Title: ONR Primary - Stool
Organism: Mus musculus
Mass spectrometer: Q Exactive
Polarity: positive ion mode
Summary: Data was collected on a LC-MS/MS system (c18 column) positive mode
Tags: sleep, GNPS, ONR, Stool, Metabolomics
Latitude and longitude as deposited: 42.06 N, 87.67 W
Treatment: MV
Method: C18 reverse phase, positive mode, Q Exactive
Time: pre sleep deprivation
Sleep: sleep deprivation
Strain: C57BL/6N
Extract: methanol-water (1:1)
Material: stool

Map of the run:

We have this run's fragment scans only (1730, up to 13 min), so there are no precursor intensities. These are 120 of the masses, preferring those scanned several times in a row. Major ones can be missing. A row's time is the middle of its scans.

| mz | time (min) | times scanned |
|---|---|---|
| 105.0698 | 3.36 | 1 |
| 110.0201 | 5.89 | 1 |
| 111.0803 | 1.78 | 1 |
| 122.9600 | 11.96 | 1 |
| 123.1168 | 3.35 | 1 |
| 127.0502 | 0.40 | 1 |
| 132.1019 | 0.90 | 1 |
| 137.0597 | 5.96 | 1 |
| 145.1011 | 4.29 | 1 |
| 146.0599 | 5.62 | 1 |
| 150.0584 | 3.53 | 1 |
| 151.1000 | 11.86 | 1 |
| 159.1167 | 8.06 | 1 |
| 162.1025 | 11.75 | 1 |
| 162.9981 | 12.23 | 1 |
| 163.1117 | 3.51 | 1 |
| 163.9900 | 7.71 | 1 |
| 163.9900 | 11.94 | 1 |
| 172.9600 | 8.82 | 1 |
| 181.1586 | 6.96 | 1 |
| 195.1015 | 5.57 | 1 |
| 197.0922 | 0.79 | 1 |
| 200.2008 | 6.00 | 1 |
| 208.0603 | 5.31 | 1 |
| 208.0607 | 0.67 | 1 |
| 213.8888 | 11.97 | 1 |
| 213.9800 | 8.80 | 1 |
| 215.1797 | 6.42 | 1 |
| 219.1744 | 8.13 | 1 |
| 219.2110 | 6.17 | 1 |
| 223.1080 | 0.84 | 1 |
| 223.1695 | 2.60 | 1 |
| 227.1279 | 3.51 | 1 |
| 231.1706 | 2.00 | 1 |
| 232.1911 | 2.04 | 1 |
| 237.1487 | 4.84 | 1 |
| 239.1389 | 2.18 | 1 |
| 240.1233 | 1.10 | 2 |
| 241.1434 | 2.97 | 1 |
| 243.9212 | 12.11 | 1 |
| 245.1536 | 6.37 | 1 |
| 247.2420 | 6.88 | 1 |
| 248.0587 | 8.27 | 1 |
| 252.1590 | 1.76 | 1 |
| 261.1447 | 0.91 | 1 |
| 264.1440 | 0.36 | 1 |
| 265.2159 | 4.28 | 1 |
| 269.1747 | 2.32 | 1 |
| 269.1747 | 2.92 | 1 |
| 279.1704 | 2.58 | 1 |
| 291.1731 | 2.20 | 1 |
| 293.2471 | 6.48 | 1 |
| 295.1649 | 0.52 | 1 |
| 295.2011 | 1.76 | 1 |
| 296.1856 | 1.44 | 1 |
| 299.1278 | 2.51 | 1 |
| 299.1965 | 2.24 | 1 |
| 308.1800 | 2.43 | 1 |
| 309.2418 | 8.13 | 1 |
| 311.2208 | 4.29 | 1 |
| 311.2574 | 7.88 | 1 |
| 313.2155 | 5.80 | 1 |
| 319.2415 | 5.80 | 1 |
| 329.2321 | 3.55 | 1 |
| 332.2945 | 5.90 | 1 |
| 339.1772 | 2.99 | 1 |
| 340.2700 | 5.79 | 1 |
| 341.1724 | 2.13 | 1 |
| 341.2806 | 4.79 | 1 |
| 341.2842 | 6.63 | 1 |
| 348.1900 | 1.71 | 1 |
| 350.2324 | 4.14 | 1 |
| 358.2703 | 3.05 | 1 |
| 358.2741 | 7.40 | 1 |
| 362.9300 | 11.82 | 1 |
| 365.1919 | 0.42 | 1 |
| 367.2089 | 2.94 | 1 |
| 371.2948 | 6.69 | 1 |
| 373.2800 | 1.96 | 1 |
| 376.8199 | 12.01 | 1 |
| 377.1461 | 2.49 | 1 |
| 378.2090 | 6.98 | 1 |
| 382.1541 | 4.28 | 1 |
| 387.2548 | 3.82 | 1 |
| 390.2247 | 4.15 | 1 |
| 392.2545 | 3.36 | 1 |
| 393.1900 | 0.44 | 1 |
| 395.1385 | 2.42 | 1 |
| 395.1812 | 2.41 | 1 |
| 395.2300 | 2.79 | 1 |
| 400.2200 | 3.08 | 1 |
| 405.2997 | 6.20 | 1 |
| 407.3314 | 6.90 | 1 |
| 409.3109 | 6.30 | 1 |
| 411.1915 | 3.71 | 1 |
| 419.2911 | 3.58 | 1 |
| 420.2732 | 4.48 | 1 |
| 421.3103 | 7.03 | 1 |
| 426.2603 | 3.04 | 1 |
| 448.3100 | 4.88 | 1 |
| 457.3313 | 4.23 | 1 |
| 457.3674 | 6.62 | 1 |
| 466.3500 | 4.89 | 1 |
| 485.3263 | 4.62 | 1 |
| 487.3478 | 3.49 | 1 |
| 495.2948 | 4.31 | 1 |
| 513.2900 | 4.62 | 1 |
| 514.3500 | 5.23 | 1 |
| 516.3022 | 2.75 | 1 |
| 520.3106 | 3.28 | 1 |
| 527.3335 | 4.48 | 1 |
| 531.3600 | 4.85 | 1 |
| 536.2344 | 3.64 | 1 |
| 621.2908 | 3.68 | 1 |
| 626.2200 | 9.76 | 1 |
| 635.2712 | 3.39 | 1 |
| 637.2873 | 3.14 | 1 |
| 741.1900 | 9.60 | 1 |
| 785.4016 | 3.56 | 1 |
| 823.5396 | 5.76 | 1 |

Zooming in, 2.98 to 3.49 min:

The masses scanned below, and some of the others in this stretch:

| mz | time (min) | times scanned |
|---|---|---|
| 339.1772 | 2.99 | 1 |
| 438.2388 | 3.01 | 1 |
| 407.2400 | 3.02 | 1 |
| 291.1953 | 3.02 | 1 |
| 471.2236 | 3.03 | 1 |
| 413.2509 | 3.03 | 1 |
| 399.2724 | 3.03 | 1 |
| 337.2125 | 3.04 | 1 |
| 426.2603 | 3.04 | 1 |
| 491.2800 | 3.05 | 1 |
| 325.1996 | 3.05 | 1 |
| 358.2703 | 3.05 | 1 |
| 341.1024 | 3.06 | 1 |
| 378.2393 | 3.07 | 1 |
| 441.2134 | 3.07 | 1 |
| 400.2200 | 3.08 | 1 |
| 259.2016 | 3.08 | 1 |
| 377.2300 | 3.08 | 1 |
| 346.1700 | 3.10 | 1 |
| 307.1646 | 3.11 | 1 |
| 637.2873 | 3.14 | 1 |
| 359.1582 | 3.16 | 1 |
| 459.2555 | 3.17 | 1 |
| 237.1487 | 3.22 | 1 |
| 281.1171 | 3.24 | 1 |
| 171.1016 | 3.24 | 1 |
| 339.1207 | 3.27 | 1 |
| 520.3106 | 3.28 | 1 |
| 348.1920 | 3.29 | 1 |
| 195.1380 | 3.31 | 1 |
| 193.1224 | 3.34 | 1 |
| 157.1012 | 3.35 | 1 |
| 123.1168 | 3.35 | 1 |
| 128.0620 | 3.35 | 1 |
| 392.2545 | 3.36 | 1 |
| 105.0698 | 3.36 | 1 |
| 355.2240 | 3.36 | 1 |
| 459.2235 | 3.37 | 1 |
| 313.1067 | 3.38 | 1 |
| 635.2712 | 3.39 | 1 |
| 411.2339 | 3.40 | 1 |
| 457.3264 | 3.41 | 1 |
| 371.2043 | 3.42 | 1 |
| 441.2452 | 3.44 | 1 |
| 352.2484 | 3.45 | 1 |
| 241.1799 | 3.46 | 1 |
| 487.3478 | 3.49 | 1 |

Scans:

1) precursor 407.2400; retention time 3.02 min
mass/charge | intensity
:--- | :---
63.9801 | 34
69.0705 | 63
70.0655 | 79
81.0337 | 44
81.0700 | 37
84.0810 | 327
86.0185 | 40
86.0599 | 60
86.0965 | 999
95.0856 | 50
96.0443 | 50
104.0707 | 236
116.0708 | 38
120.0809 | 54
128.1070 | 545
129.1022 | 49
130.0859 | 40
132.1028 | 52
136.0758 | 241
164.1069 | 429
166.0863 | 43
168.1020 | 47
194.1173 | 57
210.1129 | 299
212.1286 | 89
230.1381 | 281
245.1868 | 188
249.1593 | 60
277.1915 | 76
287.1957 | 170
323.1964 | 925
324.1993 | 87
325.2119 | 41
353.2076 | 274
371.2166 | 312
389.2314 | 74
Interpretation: Ion formula probably C18H35N2O8+.
Peak formulas, by exact mass: m/z 371.2166 C18H31N2O6+ (2 H2O lost); m/z 353.2076 C18H29N2O5+ (3 H2O lost); m/z 325.2119 C17H29N2O4+; m/z 323.1964 C17H27N2O4+; m/z 287.1957 C14H27N2O4+; m/z 277.1915 C16H25N2O2+; m/z 245.1868 C12H25N2O3+; m/z 230.1381 C11H20NO4+; m/z 212.1286 C11H18NO3+; m/z 210.1129 C11H16NO3+; m/z 194.1173 C11H16NO2+; m/z 168.1020 C9H14NO2+; m/z 166.0863 C9H12NO2+; m/z 164.1069 C10H14NO+; m/z 136.0758 C8H10NO+; m/z 132.1028 C6H14NO2+; m/z 130.0859 C6H12NO2+; m/z 129.1022 C6H13N2O+; m/z 128.1070 C7H14NO+; m/z 120.0809 C8H10N+; m/z 104.0707 C4H10NO2+; m/z 96.0443 C5H6NO+; m/z 95.0856 C7H11+; m/z 86.0965 C5H12N+; m/z 86.0599 C4H8NO+; m/z 84.0810 C5H10N+; m/z 81.0337 C5H5O+; m/z 70.0655 C4H8N+; m/z 69.0705 C5H9+

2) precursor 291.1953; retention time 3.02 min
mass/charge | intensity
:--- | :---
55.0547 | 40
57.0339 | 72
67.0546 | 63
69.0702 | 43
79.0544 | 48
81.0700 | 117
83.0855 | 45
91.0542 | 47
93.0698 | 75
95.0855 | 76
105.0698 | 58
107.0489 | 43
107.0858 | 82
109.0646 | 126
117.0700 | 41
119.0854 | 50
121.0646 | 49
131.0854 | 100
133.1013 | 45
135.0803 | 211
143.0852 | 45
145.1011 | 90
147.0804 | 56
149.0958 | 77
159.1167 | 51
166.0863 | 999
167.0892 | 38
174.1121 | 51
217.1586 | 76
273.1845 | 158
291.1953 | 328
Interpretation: Composition C18H27O3+; not identified further.

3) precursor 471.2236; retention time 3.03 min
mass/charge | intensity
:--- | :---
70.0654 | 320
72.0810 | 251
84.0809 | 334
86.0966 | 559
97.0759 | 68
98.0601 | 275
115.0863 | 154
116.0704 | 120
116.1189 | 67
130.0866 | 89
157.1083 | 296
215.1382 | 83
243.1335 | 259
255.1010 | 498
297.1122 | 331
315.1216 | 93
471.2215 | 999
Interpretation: Fragments with one fitting formula: 157.1083 C6H13N4O+, 130.0866 C6H12NO2+, 116.1189 C5H14N3+, 116.0704 C5H10NO2+, 115.0863 C5H11N2O+, 98.0601 C5H8NO+, 97.0759 C5H9N2+, 86.0966 C5H12N+, 84.0809 C5H10N+, 72.0810 C4H10N+, 70.0654 C4H8N+. Possible markers: 86.0966 (leucine or isoleucine immonium), 84.0809 (lysine or pipecolate immonium), 70.0654 (proline immonium). Ranked ion formulas (unconfirmed): C24H31N4O6+, score 0.24.

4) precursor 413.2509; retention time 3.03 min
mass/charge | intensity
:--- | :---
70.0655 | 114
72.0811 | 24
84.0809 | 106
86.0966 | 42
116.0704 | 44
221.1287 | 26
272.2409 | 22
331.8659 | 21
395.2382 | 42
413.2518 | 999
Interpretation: Fragments with one fitting formula: 116.0704 C5H10NO2+, 86.0966 C5H12N+, 84.0809 C5H10N+, 72.0811 C4H10N+, 70.0655 C4H8N+. Possible markers: 86.0966 (leucine or isoleucine immonium), 84.0809 (lysine or pipecolate immonium), 70.0655 (proline immonium).

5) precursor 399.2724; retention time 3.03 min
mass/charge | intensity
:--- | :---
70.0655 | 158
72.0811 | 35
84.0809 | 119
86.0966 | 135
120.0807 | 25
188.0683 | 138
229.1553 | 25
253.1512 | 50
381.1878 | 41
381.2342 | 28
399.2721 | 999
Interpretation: Fragments with one fitting formula: 120.0807 C8H10N+, 86.0966 C5H12N+, 84.0809 C5H10N+, 72.0811 C4H10N+, 70.0655 C4H8N+. Possible markers: 120.0807 (phenylalanine immonium), 86.0966 (leucine or isoleucine immonium), 84.0809 (lysine or pipecolate immonium).

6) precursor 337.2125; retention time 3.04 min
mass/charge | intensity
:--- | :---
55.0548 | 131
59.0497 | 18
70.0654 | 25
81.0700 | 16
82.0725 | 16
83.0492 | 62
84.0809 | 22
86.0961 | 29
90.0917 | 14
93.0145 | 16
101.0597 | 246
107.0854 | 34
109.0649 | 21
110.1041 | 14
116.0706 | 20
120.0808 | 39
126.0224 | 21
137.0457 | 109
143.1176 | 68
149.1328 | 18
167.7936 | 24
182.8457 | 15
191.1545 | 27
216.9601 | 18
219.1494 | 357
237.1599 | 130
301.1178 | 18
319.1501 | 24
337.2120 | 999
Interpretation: Ion formula probably C18H29N2O4+. This scan alone may not settle the call.
Peak formulas, by exact mass: m/z 337.2120 C18H29N2O4+ (precursor); m/z 237.1599 C13H21N2O2+; m/z 219.1494 C13H19N2O+; m/z 191.1545 C12H19N2+; m/z 149.1328 C11H17+; m/z 143.1176 C7H15N2O+; m/z 120.0808 C8H10N+; m/z 116.0706 C5H10NO2+; m/z 109.0649 C7H9O+; m/z 107.0854 C8H11+; m/z 101.0597 C5H9O2+; m/z 86.0961 C5H12N+; m/z 84.0809 C5H10N+; m/z 83.0492 C5H7O+; m/z 81.0700 C6H9+; m/z 70.0654 C4H8N+; m/z 59.0497 C3H7O+; m/z 55.0548 C4H7+

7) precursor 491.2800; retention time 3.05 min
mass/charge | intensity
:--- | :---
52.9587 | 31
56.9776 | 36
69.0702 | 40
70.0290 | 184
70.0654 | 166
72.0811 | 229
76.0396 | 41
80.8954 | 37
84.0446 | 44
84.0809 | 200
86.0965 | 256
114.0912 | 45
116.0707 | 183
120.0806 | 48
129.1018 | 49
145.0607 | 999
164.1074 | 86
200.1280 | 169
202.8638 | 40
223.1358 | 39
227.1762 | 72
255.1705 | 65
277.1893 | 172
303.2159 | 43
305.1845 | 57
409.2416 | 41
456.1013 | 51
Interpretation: Fragments with one fitting formula: 164.1074 C10H14NO+, 145.0607 C5H9N2O3+, 116.0707 C5H10NO2+, 86.0965 C5H12N+, 84.0809 C5H10N+, 72.0811 C4H10N+, 70.0654 C4H8N+, 70.0290 C3H4NO+. Possible markers: 86.0965 (leucine or isoleucine immonium), 84.0809 (lysine or pipecolate immonium), 70.0654 (proline immonium).

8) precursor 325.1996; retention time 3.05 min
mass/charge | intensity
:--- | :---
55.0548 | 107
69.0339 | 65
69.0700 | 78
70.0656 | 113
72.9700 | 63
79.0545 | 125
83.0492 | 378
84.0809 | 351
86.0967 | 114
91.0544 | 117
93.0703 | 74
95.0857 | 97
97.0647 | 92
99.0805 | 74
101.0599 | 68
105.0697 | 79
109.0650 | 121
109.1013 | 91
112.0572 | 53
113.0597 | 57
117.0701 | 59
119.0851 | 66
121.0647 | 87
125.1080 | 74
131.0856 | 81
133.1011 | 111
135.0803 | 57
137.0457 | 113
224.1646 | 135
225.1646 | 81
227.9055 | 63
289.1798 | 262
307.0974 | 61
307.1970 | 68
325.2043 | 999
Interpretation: Mass differences fit 2 H2O to 289.1798. Fragments with one fitting formula: 133.1011 C10H13+, 131.0856 C10H11+, 125.1080 C7H13N2+, 121.0647 C8H9O+, 119.0851 C9H11+, 117.0701 C9H9+, 113.0597 C6H9O2+, 109.1013 C8H13+, 109.0650 C7H9O+, 105.0697 C8H9+, 101.0599 C5H9O2+, 99.0805 C6H11O+, 97.0647 C6H9O+, 95.0857 C7H11+, 93.0703 C7H9+, 91.0544 C7H7+, 86.0967 C5H12N+, 84.0809 C5H10N+, 83.0492 C5H7O+, 79.0545 C6H7+, 70.0656 C4H8N+, 69.0700 C5H9+, 69.0339 C4H5O+, 55.0548 C4H7+. Possible markers: 91.0544 (benzyl or tropylium), 86.0967 (leucine or isoleucine immonium), 84.0809 (lysine or pipecolate immonium).

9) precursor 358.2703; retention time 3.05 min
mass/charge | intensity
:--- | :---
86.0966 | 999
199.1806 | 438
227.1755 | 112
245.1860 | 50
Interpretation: C18H36N3O4+; most likely C18H35N3O4 as [M+H]+. No structure assigned.
Peak formulas, by exact mass: m/z 245.1860 C12H25N2O3+; m/z 227.1755 C12H23N2O2+; m/z 199.1806 C11H23N2O+; m/z 86.0966 C5H12N+
Structure candidates for C18H35N3O4 [M+H]+, most likely first: Leu-leu-leu, CC(C)CC(N)C(=O)NC(CC(C)C)C(=O)NC(CC(C)C)C(=O)O 0.15; Ile-Ile-Ile, CCC(C)C(N)C(=O)NC(C(=O)NC(C(=O)O)C(C)CC)C(C)CC 0.04; other 0.81

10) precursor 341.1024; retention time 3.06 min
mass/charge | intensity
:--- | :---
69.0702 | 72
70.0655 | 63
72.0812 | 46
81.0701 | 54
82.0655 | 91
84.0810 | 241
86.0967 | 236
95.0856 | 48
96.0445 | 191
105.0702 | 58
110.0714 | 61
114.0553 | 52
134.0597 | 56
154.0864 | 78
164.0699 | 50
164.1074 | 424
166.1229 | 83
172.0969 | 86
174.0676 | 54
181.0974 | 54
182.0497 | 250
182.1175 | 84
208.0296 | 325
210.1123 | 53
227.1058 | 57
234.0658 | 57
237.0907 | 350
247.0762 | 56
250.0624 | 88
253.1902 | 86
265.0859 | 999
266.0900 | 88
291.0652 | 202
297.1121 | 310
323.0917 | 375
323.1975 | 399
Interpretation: Mass differences fit H2O to 323.0917, CO2 to 297.1121. Fragments with one fitting formula: 172.0969 C8H14NO3+, 166.1229 C10H16NO+, 164.1074 C10H14NO+, 154.0864 C8H12NO2+, 114.0553 C5H8NO2+, 110.0714 C5H8N3+, 105.0702 C8H9+, 96.0445 C5H6NO+, 86.0967 C5H12N+, 84.0810 C5H10N+, 82.0655 C5H8N+, 81.0701 C6H9+, 70.0655 C4H8N+, 69.0702 C5H9+. Possible markers: 86.0967 (leucine or isoleucine immonium), 84.0810 (lysine or pipecolate immonium).

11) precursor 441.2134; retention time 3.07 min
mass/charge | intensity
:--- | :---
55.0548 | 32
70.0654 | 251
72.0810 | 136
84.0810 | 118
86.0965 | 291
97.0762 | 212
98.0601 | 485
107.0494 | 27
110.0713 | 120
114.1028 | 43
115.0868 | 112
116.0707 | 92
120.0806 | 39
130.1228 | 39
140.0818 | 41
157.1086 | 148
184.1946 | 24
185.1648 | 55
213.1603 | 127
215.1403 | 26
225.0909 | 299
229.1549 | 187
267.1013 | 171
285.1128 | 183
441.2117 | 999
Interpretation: C23H29N4O5+; most likely C23H28N4O5 as [M+H]+. No structure assigned.
Peak formulas, by exact mass: m/z 441.2117 C23H29N4O5+ (precursor); m/z 285.1128 C17H17O4+; m/z 267.1013 C17H15O3+; m/z 229.1549 C11H21N2O3+; m/z 225.0909 C15H13O2+; m/z 213.1603 C11H21N2O2+; m/z 185.1648 C10H21N2O+; m/z 157.1086 C6H13N4O+; m/z 140.0818 C6H10N3O+; m/z 130.1228 C7H16NO+; m/z 120.0806 C8H10N+; m/z 116.0707 C5H10NO2+; m/z 115.0868 C5H11N2O+; m/z 114.1028 C5H12N3+; m/z 110.0713 C5H8N3+; m/z 107.0494 C7H7O+; m/z 98.0601 C5H8NO+; m/z 97.0762 C5H9N2+; m/z 86.0965 C5H12N+; m/z 84.0810 C5H10N+; m/z 72.0810 C4H10N+; m/z 70.0654 C4H8N+; m/z 55.0548 C4H7+
Structure candidates for C23H28N4O5 [M+H]+, most likely first: N=C(N)NCCCCNC(=O)C1c2cc(CCC(=O)O)ccc2OC1c1ccc(O)cc1 (in silico) 0.13; N=C(N)NCCCCNC(=O)C1C(c2ccc(O)cc2)C(C(=O)O)C1c1ccc(O)cc1 (in silico) 0.03; other 0.84

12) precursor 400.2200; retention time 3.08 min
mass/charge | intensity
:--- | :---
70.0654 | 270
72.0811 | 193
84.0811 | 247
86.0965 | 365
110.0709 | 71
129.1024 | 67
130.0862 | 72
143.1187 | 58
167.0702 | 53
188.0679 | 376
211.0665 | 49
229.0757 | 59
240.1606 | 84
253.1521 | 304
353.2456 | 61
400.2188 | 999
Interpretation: C20H31N3NaO4+; most likely C20H31N3O4 as [M+Na]+. No structure assigned.
Peak formulas, by exact mass: m/z 400.2188 C20H31N3NaO4+ (precursor); m/z 253.1521 C11H22N2NaO3+; m/z 240.1606 C13H22NO3+; m/z 188.0679 C9H11NNaO2+; m/z 167.0702 C9H11O3+; m/z 143.1187 C7H15N2O+; m/z 130.0862 C6H12NO2+; m/z 129.1024 C6H13N2O+; m/z 110.0709 C5H8N3+; m/z 86.0965 C5H12N+; m/z 84.0811 C5H10N+; m/z 72.0811 C4H10N+; m/z 70.0654 C4H8N+
Structure candidates for C20H31N3O4 [M+Na]+, most likely first: Val-Ile-Phe, CCC(C)C(NC(=O)C(N)C(C)C)C(=O)NC(Cc1ccccc1)C(=O)O 0.06; Leu-Val-Phe, CC(C)CC(N)C(=O)NC(C(=O)NC(Cc1ccccc1)C(=O)O)C(C)C 0.04; other 0.90

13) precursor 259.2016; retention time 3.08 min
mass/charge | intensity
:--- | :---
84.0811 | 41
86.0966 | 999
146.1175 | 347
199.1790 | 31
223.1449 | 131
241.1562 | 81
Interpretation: [M+H]+ of C13H26N2O3; a weak lead is Leu-leu-ome, COC(=O)C(CC(C)C)NC(=O)C(N)CC(C)C or something close to it. Likely class: Carboxylic acids and derivatives.
Peak formulas, by exact mass: m/z 146.1175 C7H16NO2+; m/z 86.0966 C5H12N+; m/z 84.0811 C5H10N+

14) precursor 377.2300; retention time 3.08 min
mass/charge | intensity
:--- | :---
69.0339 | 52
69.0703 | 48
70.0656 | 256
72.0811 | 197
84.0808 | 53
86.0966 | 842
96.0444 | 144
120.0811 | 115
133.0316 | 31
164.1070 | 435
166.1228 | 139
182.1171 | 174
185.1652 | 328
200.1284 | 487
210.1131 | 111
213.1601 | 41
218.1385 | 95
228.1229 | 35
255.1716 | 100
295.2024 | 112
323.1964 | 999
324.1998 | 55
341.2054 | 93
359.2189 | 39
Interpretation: C17H33N2O7+; most likely C17H32N2O7 as [M+H]+. No structure assigned.
Peak formulas, by exact mass: m/z 323.1964 C17H27N2O4+ (3 H2O lost); m/z 295.2024 C16H27N2O3+; m/z 255.1716 C13H23N2O3+; m/z 218.1385 C10H20NO4+; m/z 213.1601 C11H21N2O2+; m/z 200.1284 C10H18NO3+; m/z 185.1652 C10H21N2O+; m/z 182.1171 C10H16NO2+; m/z 166.1228 C10H16NO+; m/z 164.1070 C10H14NO+; m/z 120.0811 C8H10N+; m/z 96.0444 C5H6NO+; m/z 86.0966 C5H12N+; m/z 84.0808 C5H10N+; m/z 72.0811 C4H10N+; m/z 70.0656 C4H8N+; m/z 69.0703 C5H9+; m/z 69.0339 C4H5O+

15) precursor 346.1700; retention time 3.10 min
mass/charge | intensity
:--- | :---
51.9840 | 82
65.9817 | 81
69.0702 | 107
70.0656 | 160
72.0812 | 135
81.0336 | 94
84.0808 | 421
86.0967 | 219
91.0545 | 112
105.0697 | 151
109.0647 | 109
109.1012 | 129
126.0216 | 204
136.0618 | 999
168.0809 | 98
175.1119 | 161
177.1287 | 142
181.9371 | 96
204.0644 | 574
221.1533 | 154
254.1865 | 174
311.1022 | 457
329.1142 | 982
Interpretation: Ion formula probably C16H28NO5S+. This scan alone may not settle the call.

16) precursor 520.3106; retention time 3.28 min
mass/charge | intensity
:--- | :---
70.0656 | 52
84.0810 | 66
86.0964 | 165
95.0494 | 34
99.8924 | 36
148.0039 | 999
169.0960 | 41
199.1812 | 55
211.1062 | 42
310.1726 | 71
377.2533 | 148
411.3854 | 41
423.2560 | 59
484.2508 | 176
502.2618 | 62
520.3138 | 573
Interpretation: C24H43N5NaO6+; most likely C24H43N5O6 as [M+Na]+. No structure assigned. Another ion of the same compound would help confirm this.
Peak formulas, by exact mass: m/z 520.3138 C24H43N5NaO6+ (precursor); m/z 423.2560 C19H36N4NaO5+ (C5H7NO lost); m/z 211.1062 C8H16N2NaO3+; m/z 199.1812 C11H23N2O+; m/z 86.0964 C5H12N+; m/z 84.0810 C5H10N+; m/z 70.0656 C4H8N+

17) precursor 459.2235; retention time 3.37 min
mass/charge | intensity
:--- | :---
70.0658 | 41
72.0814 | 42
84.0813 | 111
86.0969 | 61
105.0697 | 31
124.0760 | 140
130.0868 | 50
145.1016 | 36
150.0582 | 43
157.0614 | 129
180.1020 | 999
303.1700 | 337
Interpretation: Fragments with one fitting formula: 124.0760 C7H10NO+, 86.0969 C5H12N+, 84.0813 C5H10N+. Ranked ion formulas (unconfirmed): C23H31N4O6+, score 0.48.

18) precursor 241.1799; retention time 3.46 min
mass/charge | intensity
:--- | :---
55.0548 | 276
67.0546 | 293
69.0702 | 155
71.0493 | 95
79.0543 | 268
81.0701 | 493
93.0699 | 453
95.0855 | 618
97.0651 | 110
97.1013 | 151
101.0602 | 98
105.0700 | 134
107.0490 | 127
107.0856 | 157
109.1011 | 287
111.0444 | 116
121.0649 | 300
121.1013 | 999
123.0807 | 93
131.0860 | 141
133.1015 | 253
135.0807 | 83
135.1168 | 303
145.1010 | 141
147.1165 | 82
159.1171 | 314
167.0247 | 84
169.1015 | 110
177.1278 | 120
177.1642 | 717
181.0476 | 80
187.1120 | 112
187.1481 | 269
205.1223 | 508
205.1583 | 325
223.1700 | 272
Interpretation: C14H25O3+; most likely C14H24O3 as [M+H]+. No structure assigned.
Peak formulas, by exact mass: m/z 223.1700 C14H23O2+ (H2O lost); m/z 205.1583 C14H21O+ (2 H2O lost); m/z 187.1481 C14H19+ (3 H2O lost); m/z 177.1642 C13H21+ (CH2O2 + H2O lost); m/z 177.1278 C12H17O+; m/z 159.1171 C12H15+; m/z 147.1165 C11H15+; m/z 145.1010 C11H13+; m/z 135.1168 C10H15+; m/z 131.0860 C10H11+; m/z 123.0807 C8H11O+; m/z 121.1013 C9H13+; m/z 121.0649 C8H9O+; m/z 111.0444 C6H7O2+; m/z 109.1011 C8H13+; m/z 107.0856 C8H11+; m/z 107.0490 C7H7O+; m/z 105.0700 C8H9+; m/z 101.0602 C5H9O2+; m/z 97.1013 C7H13+; m/z 97.0651 C6H9O+; m/z 95.0855 C7H11+; m/z 93.0699 C7H9+; m/z 81.0701 C6H9+; m/z 79.0543 C6H7+; m/z 71.0493 C4H7O+; m/z 69.0702 C5H9+; m/z 67.0546 C5H7+; m/z 55.0548 C4H7+

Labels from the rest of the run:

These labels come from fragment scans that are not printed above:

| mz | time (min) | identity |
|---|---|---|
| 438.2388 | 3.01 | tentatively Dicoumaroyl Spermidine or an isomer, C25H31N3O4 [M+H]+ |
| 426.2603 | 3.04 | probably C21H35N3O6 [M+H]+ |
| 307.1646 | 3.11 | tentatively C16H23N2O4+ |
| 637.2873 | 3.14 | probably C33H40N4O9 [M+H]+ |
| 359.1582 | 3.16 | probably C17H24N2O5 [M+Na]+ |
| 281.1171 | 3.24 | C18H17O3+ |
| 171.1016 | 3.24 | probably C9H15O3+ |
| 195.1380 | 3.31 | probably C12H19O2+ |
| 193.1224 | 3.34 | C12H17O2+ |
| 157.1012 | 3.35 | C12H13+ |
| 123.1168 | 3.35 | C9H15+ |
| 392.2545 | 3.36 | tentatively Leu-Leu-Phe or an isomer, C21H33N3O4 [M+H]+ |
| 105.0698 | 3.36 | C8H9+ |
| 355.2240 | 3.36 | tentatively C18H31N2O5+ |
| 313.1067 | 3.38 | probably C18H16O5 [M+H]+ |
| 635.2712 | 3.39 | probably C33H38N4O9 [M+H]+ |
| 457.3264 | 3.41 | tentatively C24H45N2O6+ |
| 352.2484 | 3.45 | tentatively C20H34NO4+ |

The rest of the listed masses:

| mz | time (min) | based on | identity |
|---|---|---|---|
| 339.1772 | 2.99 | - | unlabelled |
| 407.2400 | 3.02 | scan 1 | tentatively C18H35N2O8+ |
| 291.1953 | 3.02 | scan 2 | probably C18H27O3+ |
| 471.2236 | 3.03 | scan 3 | unlabelled |
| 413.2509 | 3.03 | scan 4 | unlabelled |
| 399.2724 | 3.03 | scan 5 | unlabelled |
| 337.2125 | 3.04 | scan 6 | tentatively C18H29N2O4+ |
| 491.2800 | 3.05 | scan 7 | unlabelled |
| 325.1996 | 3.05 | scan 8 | unlabelled |
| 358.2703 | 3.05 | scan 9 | probably C18H35N3O4 [M+H]+ |
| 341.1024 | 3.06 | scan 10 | unlabelled |
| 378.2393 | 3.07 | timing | probably [M+H]+ of the molecule that gives 400.2200 (C20H31N3O4) |
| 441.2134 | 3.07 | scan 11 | probably C23H28N4O5 [M+H]+ |
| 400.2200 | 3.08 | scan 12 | probably C20H31N3O4 [M+Na]+ |
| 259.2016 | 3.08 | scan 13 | tentatively Leu-leu-ome or an isomer, C13H26N2O3 [M+H]+ |
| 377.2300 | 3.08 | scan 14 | probably C17H32N2O7 [M+H]+ |
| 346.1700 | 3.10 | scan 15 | tentatively C16H28NO5S+ |
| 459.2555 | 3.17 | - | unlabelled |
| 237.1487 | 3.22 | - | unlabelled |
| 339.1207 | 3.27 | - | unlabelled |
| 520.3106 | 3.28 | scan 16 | probably C24H43N5O6 [M+Na]+ |
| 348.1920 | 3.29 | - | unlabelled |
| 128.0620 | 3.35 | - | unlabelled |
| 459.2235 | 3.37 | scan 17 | unlabelled |
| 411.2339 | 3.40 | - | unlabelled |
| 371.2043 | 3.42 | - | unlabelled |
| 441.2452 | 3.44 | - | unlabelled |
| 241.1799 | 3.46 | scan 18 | probably C14H24O3 [M+H]+ |
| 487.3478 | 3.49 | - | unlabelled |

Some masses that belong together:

- At 3.08 min, 2 masses probably come from one molecule, C20H31N3O4: 400.2200 [M+Na]+ and 378.2393 [M+H]+.